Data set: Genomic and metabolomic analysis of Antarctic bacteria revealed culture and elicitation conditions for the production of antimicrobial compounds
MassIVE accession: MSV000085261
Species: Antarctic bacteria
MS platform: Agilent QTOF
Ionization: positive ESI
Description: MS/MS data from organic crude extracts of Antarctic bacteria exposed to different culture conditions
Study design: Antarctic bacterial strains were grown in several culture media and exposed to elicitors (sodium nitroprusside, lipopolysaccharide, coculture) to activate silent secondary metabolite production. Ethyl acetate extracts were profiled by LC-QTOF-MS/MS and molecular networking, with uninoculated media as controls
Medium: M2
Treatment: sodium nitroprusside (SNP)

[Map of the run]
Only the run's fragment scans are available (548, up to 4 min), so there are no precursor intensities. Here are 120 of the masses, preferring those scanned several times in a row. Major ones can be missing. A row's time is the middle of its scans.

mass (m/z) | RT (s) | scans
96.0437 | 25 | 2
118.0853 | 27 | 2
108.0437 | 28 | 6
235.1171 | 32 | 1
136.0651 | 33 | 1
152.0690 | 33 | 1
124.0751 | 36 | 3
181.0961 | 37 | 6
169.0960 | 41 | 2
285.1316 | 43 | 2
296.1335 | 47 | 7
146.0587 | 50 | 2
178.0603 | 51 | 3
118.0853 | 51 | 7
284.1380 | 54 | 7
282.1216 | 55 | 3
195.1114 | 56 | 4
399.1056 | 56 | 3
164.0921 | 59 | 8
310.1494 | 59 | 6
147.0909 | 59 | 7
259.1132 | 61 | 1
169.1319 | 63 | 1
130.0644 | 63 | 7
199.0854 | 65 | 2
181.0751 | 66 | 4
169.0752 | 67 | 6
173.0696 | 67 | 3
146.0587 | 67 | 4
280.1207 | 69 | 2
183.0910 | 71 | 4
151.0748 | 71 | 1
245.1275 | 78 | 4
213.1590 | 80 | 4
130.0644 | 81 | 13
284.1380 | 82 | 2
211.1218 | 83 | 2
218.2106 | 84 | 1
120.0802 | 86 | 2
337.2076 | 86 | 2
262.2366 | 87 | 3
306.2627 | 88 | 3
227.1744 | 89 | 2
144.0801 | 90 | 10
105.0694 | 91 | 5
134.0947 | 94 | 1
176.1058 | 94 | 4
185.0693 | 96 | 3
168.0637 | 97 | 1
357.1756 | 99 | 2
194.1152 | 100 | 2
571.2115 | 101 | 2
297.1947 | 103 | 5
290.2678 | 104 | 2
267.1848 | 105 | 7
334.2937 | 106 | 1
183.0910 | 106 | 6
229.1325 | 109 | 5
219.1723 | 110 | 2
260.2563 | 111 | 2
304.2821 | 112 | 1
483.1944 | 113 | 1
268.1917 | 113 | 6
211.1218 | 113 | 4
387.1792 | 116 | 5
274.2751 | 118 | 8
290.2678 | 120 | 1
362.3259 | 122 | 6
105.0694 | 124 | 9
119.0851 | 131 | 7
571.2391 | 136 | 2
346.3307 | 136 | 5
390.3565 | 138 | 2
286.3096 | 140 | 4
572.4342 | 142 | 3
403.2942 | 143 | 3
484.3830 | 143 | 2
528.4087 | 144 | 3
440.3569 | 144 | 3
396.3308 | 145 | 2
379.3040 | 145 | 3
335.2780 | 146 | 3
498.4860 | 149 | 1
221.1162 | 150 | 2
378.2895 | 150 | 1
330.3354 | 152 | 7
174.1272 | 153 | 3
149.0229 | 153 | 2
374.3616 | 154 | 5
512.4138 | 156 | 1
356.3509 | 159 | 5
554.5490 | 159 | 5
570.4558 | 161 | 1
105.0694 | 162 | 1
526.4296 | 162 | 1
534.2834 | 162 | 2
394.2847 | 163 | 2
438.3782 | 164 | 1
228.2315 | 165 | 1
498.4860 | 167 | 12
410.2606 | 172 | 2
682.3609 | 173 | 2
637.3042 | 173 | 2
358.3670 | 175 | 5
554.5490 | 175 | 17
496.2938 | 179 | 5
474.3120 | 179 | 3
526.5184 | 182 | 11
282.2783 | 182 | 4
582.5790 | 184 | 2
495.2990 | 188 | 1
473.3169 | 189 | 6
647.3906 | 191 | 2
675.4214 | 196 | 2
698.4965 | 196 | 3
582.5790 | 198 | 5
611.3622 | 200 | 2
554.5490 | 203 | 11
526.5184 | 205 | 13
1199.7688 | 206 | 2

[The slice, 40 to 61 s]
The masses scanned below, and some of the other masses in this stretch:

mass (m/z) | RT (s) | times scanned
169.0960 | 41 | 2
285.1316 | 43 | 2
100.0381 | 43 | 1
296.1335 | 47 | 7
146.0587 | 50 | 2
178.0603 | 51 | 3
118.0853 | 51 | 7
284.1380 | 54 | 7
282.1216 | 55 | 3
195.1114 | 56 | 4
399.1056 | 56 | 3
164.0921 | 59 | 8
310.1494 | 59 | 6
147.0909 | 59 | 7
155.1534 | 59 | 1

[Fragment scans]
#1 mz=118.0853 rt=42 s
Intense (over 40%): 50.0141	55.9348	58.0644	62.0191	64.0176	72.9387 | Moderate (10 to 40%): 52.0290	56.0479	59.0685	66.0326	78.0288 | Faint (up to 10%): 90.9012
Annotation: Ion formula C5H12NO2+; adduct and structure open.

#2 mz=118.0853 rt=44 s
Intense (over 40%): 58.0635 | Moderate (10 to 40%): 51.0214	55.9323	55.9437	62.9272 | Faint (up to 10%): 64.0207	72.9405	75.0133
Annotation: Ion formula C5H12NO2+; adduct and structure open. A better scan would help confirm this.
Peak assignments:
m/z 51.0214 C4H3+
m/z 58.0635 C3H8N+ loss of C2H4O2

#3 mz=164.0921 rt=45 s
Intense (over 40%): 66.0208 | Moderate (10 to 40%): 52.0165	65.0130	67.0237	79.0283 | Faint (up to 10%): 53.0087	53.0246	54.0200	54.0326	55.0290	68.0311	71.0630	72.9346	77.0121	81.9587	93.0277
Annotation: Likely 6-dimethylaminopurine, CN(C)c1ncnc2nc[nH]c12 (C7H9N5, [M+H]+).
Ranked candidates for C7H9N5 [M+H]+:
0.86 6-dimethylaminopurine, CN(C)c1ncnc2nc[nH]c12
0.14 other
Peak assignments:
m/z 52.0165 C3H2N+
m/z 54.0326 C3H4N+
m/z 55.0290 C2H3N2+
m/z 65.0130 C3HN2+ loss of C4H9N3
m/z 79.0283 C4H3N2+ loss of C3H7N3

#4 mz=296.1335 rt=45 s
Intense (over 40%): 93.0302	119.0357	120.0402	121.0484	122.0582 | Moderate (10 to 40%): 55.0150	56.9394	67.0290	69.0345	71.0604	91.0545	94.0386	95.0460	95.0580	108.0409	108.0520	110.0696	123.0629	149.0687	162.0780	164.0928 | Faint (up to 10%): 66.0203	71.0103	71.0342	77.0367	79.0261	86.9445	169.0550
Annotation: Likely N6,N6-Dimethyladenosine, CN(C)c1ncnc2c1ncn2C1OC(CO)C(O)C1O (C12H17N5O4, [M+H]+). A better scan would help confirm this.
Ranked candidates for C12H17N5O4 [M+H]+:
0.72 N6,N6-Dimethyladenosine, CN(C)c1ncnc2c1ncn2C1OC(CO)C(O)C1O
0.04 CN(C)c1ncnc2c1cnn2C1OC(CO)C(O)C1O
0.24 other
Peak assignments:
m/z 67.0290 C3H3N2+
m/z 69.0345 C4H5O+
m/z 71.0604 C3H7N2+
m/z 77.0367 C6H5+
m/z 91.0545 C7H7+
m/z 94.0386 C4H4N3+
m/z 110.0696 C5H8N3+
m/z 119.0357 C5H3N4+
m/z 121.0484 C4H9O4+
m/z 162.0780 C7H8N5+
m/z 164.0928 C7H10N5+

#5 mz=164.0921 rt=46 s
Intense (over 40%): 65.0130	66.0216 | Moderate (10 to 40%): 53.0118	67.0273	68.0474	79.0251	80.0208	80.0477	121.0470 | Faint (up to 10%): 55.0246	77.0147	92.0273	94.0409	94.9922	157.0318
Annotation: [M+H]+ of C7H9N5; best candidate, uncertain: 6-dimethylaminopurine, CN(C)c1ncnc2nc[nH]c12.
Ranked candidates for C7H9N5 [M+H]+:
0.54 6-dimethylaminopurine, CN(C)c1ncnc2nc[nH]c12
0.46 other
Peak assignments:
m/z 53.0118 C2HN2+
m/z 65.0130 C3HN2+ loss of C4H9N3
m/z 77.0147 C4HN2+ loss of C3H9N3
m/z 80.0477 C5H6N+ loss of C2H4N4
m/z 94.0409 C4H4N3+ loss of C3H6N2

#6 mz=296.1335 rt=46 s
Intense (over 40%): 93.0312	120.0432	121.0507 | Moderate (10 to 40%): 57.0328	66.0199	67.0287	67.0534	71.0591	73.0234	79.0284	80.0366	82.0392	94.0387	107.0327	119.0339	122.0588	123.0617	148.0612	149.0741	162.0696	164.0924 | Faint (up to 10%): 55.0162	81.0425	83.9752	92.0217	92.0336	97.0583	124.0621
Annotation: Likely N6,N6-Dimethyladenosine, CN(C)c1ncnc2c1ncn2C1OC(CO)C(O)C1O (C12H17N5O4, [M+H]+).
Ranked candidates for C12H17N5O4 [M+H]+:
0.74 N6,N6-Dimethyladenosine, CN(C)c1ncnc2c1ncn2C1OC(CO)C(O)C1O
0.26 other
Peak assignments:
m/z 57.0328 C3H5O+
m/z 67.0287 C3H3N2+
m/z 67.0534 C5H7+
m/z 71.0591 C3H7N2+
m/z 79.0284 C4H3N2+
m/z 82.0392 C3H4N3+
m/z 92.0336 C2H6NO3+
m/z 94.0387 C4H4N3+
m/z 107.0327 C3H7O4+
m/z 120.0432 C7H6NO+
m/z 122.0588 C7H8NO+
m/z 164.0924 C7H10N5+

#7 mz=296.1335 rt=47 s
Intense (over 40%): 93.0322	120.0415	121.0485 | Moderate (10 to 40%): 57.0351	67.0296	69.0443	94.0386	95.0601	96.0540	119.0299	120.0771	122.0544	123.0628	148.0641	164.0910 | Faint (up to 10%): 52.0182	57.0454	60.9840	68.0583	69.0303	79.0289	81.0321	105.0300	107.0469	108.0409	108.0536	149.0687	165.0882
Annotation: Likely N6,N6-Dimethyladenosine, CN(C)c1ncnc2c1ncn2C1OC(CO)C(O)C1O (C12H17N5O4, [M+H]+).
Ranked candidates for C12H17N5O4 [M+H]+:
0.74 N6,N6-Dimethyladenosine, CN(C)c1ncnc2c1ncn2C1OC(CO)C(O)C1O
0.26 other
Peak assignments:
m/z 52.0182 C3H2N+
m/z 57.0454 C2H5N2+
m/z 67.0296 C3H3N2+
m/z 69.0443 C3H5N2+
m/z 79.0289 C4H3N2+
m/z 93.0322 C6H5O+
m/z 95.0601 C5H7N2+
m/z 96.0540 C4H6N3+
m/z 105.0300 C2H5N2O3+
m/z 120.0771 C3H10N3O2+
m/z 121.0485 C4H9O4+

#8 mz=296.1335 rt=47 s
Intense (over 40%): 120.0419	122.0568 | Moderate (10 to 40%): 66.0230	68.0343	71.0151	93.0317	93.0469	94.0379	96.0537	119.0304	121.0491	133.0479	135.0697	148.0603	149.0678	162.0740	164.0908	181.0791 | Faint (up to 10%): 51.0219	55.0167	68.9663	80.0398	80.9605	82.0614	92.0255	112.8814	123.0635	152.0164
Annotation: Likely N6,N6-Dimethyladenosine, CN(C)c1ncnc2c1ncn2C1OC(CO)C(O)C1O (C12H17N5O4, [M+H]+).
Ranked candidates for C12H17N5O4 [M+H]+:
0.74 N6,N6-Dimethyladenosine, CN(C)c1ncnc2c1ncn2C1OC(CO)C(O)C1O
0.26 other
Peak assignments:
m/z 51.0219 C4H3+
m/z 55.0167 C3H3O+
m/z 96.0537 C4H6N3+
m/z 164.0908 C6H14NO4+

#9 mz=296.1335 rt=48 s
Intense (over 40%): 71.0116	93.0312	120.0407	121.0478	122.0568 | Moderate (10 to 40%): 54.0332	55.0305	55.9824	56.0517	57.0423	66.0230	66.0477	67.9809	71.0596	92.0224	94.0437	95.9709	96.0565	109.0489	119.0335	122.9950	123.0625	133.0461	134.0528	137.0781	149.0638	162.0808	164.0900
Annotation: Likely N6,N6-Dimethyladenosine, CN(C)c1ncnc2c1ncn2C1OC(CO)C(O)C1O (C12H17N5O4, [M+H]+).
Ranked candidates for C12H17N5O4 [M+H]+:
0.72 N6,N6-Dimethyladenosine, CN(C)c1ncnc2c1ncn2C1OC(CO)C(O)C1O
0.28 other
Peak assignments:
m/z 54.0332 C3H4N+
m/z 71.0116 C3H3O2+
m/z 71.0596 C3H7N2+
m/z 92.0224 C4H2N3+

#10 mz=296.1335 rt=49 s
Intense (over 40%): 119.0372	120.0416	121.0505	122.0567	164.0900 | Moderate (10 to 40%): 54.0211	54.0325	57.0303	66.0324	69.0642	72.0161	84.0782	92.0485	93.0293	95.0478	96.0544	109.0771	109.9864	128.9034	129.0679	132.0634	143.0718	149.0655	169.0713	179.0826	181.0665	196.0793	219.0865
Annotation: Likely N6,N6-Dimethyladenosine, CN(C)c1ncnc2c1ncn2C1OC(CO)C(O)C1O (C12H17N5O4, [M+H]+).
Ranked candidates for C12H17N5O4 [M+H]+:
0.77 N6,N6-Dimethyladenosine, CN(C)c1ncnc2c1ncn2C1OC(CO)C(O)C1O
0.23 other
Peak assignments:
m/z 54.0325 C3H4N+
m/z 66.0324 C4H4N+
m/z 92.0485 C6H6N+
m/z 95.0478 C6H7O+
m/z 96.0544 C4H6N3+
m/z 109.0771 C6H9N2+
m/z 109.9864 C4NO3+
m/z 169.0713 C6H9N4O2+
m/z 179.0826 C9H11N2O2+
m/z 219.0865 C10H11N4O2+ loss of C2H7NO2

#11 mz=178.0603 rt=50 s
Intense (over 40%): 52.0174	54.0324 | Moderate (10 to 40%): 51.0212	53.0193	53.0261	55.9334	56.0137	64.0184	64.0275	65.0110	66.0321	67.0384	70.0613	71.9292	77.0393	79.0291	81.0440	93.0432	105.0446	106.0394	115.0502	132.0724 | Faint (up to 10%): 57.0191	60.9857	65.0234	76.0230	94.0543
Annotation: C8H8N3O2+; most likely C8H7N3O2 as [M+H]+. No structure assigned.
Peak assignments:
m/z 51.0212 C4H3+
m/z 52.0174 C3H2N+
m/z 54.0324 C3H4N+
m/z 56.0137 C2H2NO+
m/z 64.0184 C4H2N+
m/z 66.0321 C4H4N+
m/z 77.0393 C6H5+
m/z 79.0291 C4H3N2+ loss of C4H5NO2
m/z 81.0440 C4H5N2+ loss of C4H3NO2
m/z 93.0432 C5H5N2+ loss of C3H3NO2
m/z 105.0446 C6H5N2+ loss of C2H3NO2
m/z 106.0394 C5H4N3+ loss of C3H4O2

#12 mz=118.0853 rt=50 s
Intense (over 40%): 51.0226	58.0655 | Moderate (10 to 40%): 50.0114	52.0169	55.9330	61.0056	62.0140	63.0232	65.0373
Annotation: Tentative composition C5H12NO2+.
Peak assignments:
m/z 51.0226 C4H3+
m/z 52.0169 C3H2N+
m/z 58.0655 C3H8N+ loss of C2H4O2
m/z 65.0373 C5H5+ loss of 2 H2O + NH3

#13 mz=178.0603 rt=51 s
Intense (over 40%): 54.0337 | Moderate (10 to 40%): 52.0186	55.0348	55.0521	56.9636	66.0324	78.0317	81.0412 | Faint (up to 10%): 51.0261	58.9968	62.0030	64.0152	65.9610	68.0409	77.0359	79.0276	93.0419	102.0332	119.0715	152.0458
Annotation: Tentative composition C8H8N3O2+.
Peak assignments:
m/z 52.0186 C3H2N+
m/z 54.0337 C3H4N+
m/z 62.0030 C4N+
m/z 66.0324 C4H4N+
m/z 79.0276 C4H3N2+ loss of C4H5NO2
m/z 102.0332 C7H4N+ loss of CH4N2O2

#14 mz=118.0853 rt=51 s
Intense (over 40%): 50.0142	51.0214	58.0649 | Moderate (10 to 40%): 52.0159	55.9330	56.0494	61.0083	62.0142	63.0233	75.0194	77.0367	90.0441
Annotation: Tentative composition C5H12NO2+.
Peak assignments:
m/z 51.0214 C4H3+
m/z 56.0494 C3H6N+ loss of C2H6O2
m/z 58.0649 C3H8N+ loss of C2H4O2

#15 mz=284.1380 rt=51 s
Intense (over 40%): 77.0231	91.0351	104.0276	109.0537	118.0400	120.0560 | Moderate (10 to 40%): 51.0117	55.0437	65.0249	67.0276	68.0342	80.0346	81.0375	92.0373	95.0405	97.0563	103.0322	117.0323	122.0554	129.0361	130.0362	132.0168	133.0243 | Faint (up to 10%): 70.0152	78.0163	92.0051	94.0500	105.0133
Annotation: Ion formula C16H18N3O2+; adduct and structure open. A better scan would help confirm this. Much of the strong signal is not assigned to this ion.

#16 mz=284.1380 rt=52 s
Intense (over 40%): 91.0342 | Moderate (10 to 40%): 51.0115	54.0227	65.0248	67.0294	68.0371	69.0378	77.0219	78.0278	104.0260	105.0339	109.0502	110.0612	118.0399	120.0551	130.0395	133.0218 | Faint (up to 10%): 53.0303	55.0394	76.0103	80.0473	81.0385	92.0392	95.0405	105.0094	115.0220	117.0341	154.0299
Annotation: C16H18N3O2+; most likely C16H17N3O2 as [M+H]+. No structure assigned. A better scan would help confirm this.
Peak assignments:
m/z 67.0294 C3H3N2+
m/z 105.0339 C7H5O+
m/z 110.0612 C6H8NO+
m/z 117.0341 C8H5O+
m/z 118.0399 C6H4N3+
m/z 120.0551 C6H6N3+
m/z 130.0395 C7H4N3+

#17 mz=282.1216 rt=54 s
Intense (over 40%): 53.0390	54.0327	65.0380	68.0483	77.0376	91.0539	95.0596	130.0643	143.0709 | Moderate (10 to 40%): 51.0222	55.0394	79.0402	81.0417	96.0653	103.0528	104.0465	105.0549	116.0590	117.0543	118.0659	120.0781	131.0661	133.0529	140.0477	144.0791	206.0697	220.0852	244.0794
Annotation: C16H16N3O2+; most likely C16H15N3O2 as [M+H]+. No structure assigned.
Peak assignments:
m/z 51.0222 C4H3+
m/z 53.0390 C4H5+
m/z 54.0327 C3H4N+
m/z 65.0380 C5H5+
m/z 68.0483 C4H6N+
m/z 77.0376 C6H5+
m/z 91.0539 C7H7+
m/z 95.0596 C5H7N2+
m/z 103.0528 C8H7+
m/z 118.0659 C8H8N+
m/z 130.0643 C9H8N+
m/z 140.0477 C10H6N+
m/z 144.0791 C10H10N+
m/z 206.0697 C13H8N3+ loss of C3H8O2
m/z 220.0852 C14H10N3+ loss of C2H6O2

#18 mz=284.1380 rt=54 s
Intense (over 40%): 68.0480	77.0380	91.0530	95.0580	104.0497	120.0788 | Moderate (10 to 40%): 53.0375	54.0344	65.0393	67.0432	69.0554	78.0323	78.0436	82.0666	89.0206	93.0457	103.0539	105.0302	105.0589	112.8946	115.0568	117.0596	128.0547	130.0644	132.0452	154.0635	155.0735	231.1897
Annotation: C16H18N3O2+; most likely C16H17N3O2 as [M+H]+. No structure assigned.
Peak assignments:
m/z 53.0375 C4H5+
m/z 54.0344 C3H4N+
m/z 65.0393 C5H5+
m/z 68.0480 C4H6N+
m/z 77.0380 C6H5+
m/z 78.0323 C5H4N+
m/z 91.0530 C7H7+
m/z 93.0457 C5H5N2+
m/z 103.0539 C8H7+
m/z 104.0497 C7H6N+
m/z 120.0788 C8H10N+
m/z 130.0644 C9H8N+
m/z 132.0452 C8H6NO+
m/z 154.0635 C11H8N+

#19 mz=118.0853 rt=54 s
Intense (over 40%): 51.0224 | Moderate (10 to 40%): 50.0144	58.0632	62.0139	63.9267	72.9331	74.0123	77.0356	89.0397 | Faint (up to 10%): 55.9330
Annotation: Tentative composition C5H12NO2+. A better scan would help confirm this.
Peak assignments:
m/z 51.0224 C4H3+

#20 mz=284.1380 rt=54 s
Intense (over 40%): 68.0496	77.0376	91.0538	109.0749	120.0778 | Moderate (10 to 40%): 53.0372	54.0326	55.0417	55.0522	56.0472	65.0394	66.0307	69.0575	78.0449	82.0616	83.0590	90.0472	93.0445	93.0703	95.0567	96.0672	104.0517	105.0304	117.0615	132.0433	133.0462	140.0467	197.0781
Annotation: C16H18N3O2+; most likely C16H17N3O2 as [M+H]+. No structure assigned. A better scan would help confirm this.
Peak assignments:
m/z 53.0372 C4H5+
m/z 54.0326 C3H4N+
m/z 65.0394 C5H5+
m/z 68.0496 C4H6N+
m/z 77.0376 C6H5+
m/z 83.0590 C4H7N2+
m/z 91.0538 C7H7+
m/z 93.0445 C5H5N2+
m/z 93.0703 C7H9+
m/z 109.0749 C6H9N2+
m/z 120.0778 C3H10N3O2+
m/z 132.0433 C8H6NO+

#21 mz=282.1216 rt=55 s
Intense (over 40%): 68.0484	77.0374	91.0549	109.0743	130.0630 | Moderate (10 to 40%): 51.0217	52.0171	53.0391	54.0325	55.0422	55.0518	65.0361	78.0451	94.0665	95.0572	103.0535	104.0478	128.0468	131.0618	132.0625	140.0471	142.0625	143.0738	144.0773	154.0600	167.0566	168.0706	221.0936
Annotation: C16H16N3O2+; most likely C16H15N3O2 as [M+H]+. No structure assigned. A better scan would help confirm this.
Peak assignments:
m/z 51.0217 C4H3+
m/z 52.0171 C3H2N+
m/z 53.0391 C4H5+
m/z 54.0325 C3H4N+
m/z 68.0484 C4H6N+
m/z 77.0374 C6H5+
m/z 91.0549 C7H7+
m/z 94.0665 C6H8N+
m/z 103.0535 C8H7+
m/z 104.0478 C7H6N+
m/z 109.0743 C6H9N2+
m/z 130.0630 C9H8N+
m/z 144.0773 C5H10N3O2+
m/z 154.0600 C6H8N3O2+

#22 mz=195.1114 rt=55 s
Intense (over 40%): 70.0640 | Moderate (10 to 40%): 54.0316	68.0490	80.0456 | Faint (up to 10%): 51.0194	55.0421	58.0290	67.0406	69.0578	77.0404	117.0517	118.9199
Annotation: [M+H]+ of C10H14N2O2; a weak lead is O=C1C2CCCN2C(=O)C2CCCN12 or something close to it.
Peak assignments:
m/z 58.0290 C2H4NO+
m/z 68.0490 C4H6N+
m/z 70.0640 C4H8N+

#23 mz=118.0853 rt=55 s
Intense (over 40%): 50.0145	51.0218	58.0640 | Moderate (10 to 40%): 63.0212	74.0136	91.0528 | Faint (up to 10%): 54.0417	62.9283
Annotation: Tentative composition C5H12NO2+.
Peak assignments:
m/z 51.0218 C4H3+
m/z 58.0640 C3H8N+ loss of C2H4O2

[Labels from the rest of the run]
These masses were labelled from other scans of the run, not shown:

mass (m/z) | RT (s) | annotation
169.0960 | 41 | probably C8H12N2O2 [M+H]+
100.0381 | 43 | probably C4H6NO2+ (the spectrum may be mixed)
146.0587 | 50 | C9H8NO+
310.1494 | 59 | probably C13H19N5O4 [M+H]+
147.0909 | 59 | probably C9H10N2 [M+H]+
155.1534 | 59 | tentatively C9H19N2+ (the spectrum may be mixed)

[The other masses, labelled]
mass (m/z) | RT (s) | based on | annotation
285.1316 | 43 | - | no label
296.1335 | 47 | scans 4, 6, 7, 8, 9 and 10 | likely N6,N6-Dimethyladenosine, C12H17N5O4 [M+H]+
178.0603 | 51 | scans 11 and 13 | probably C8H7N3O2 [M+H]+
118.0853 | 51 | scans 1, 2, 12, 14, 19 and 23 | probably C5H12NO2+
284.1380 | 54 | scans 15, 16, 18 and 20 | probably C16H17N3O2 [M+H]+
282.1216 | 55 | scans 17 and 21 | probably C16H15N3O2 [M+H]+
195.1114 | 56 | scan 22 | tentatively O=C1C2CCCN2C(=O)C2CCCN12 or an isomer, C10H14N2O2 [M+H]+
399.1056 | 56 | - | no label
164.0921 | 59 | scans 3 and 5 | likely 6-dimethylaminopurine, C7H9N5 [M+H]+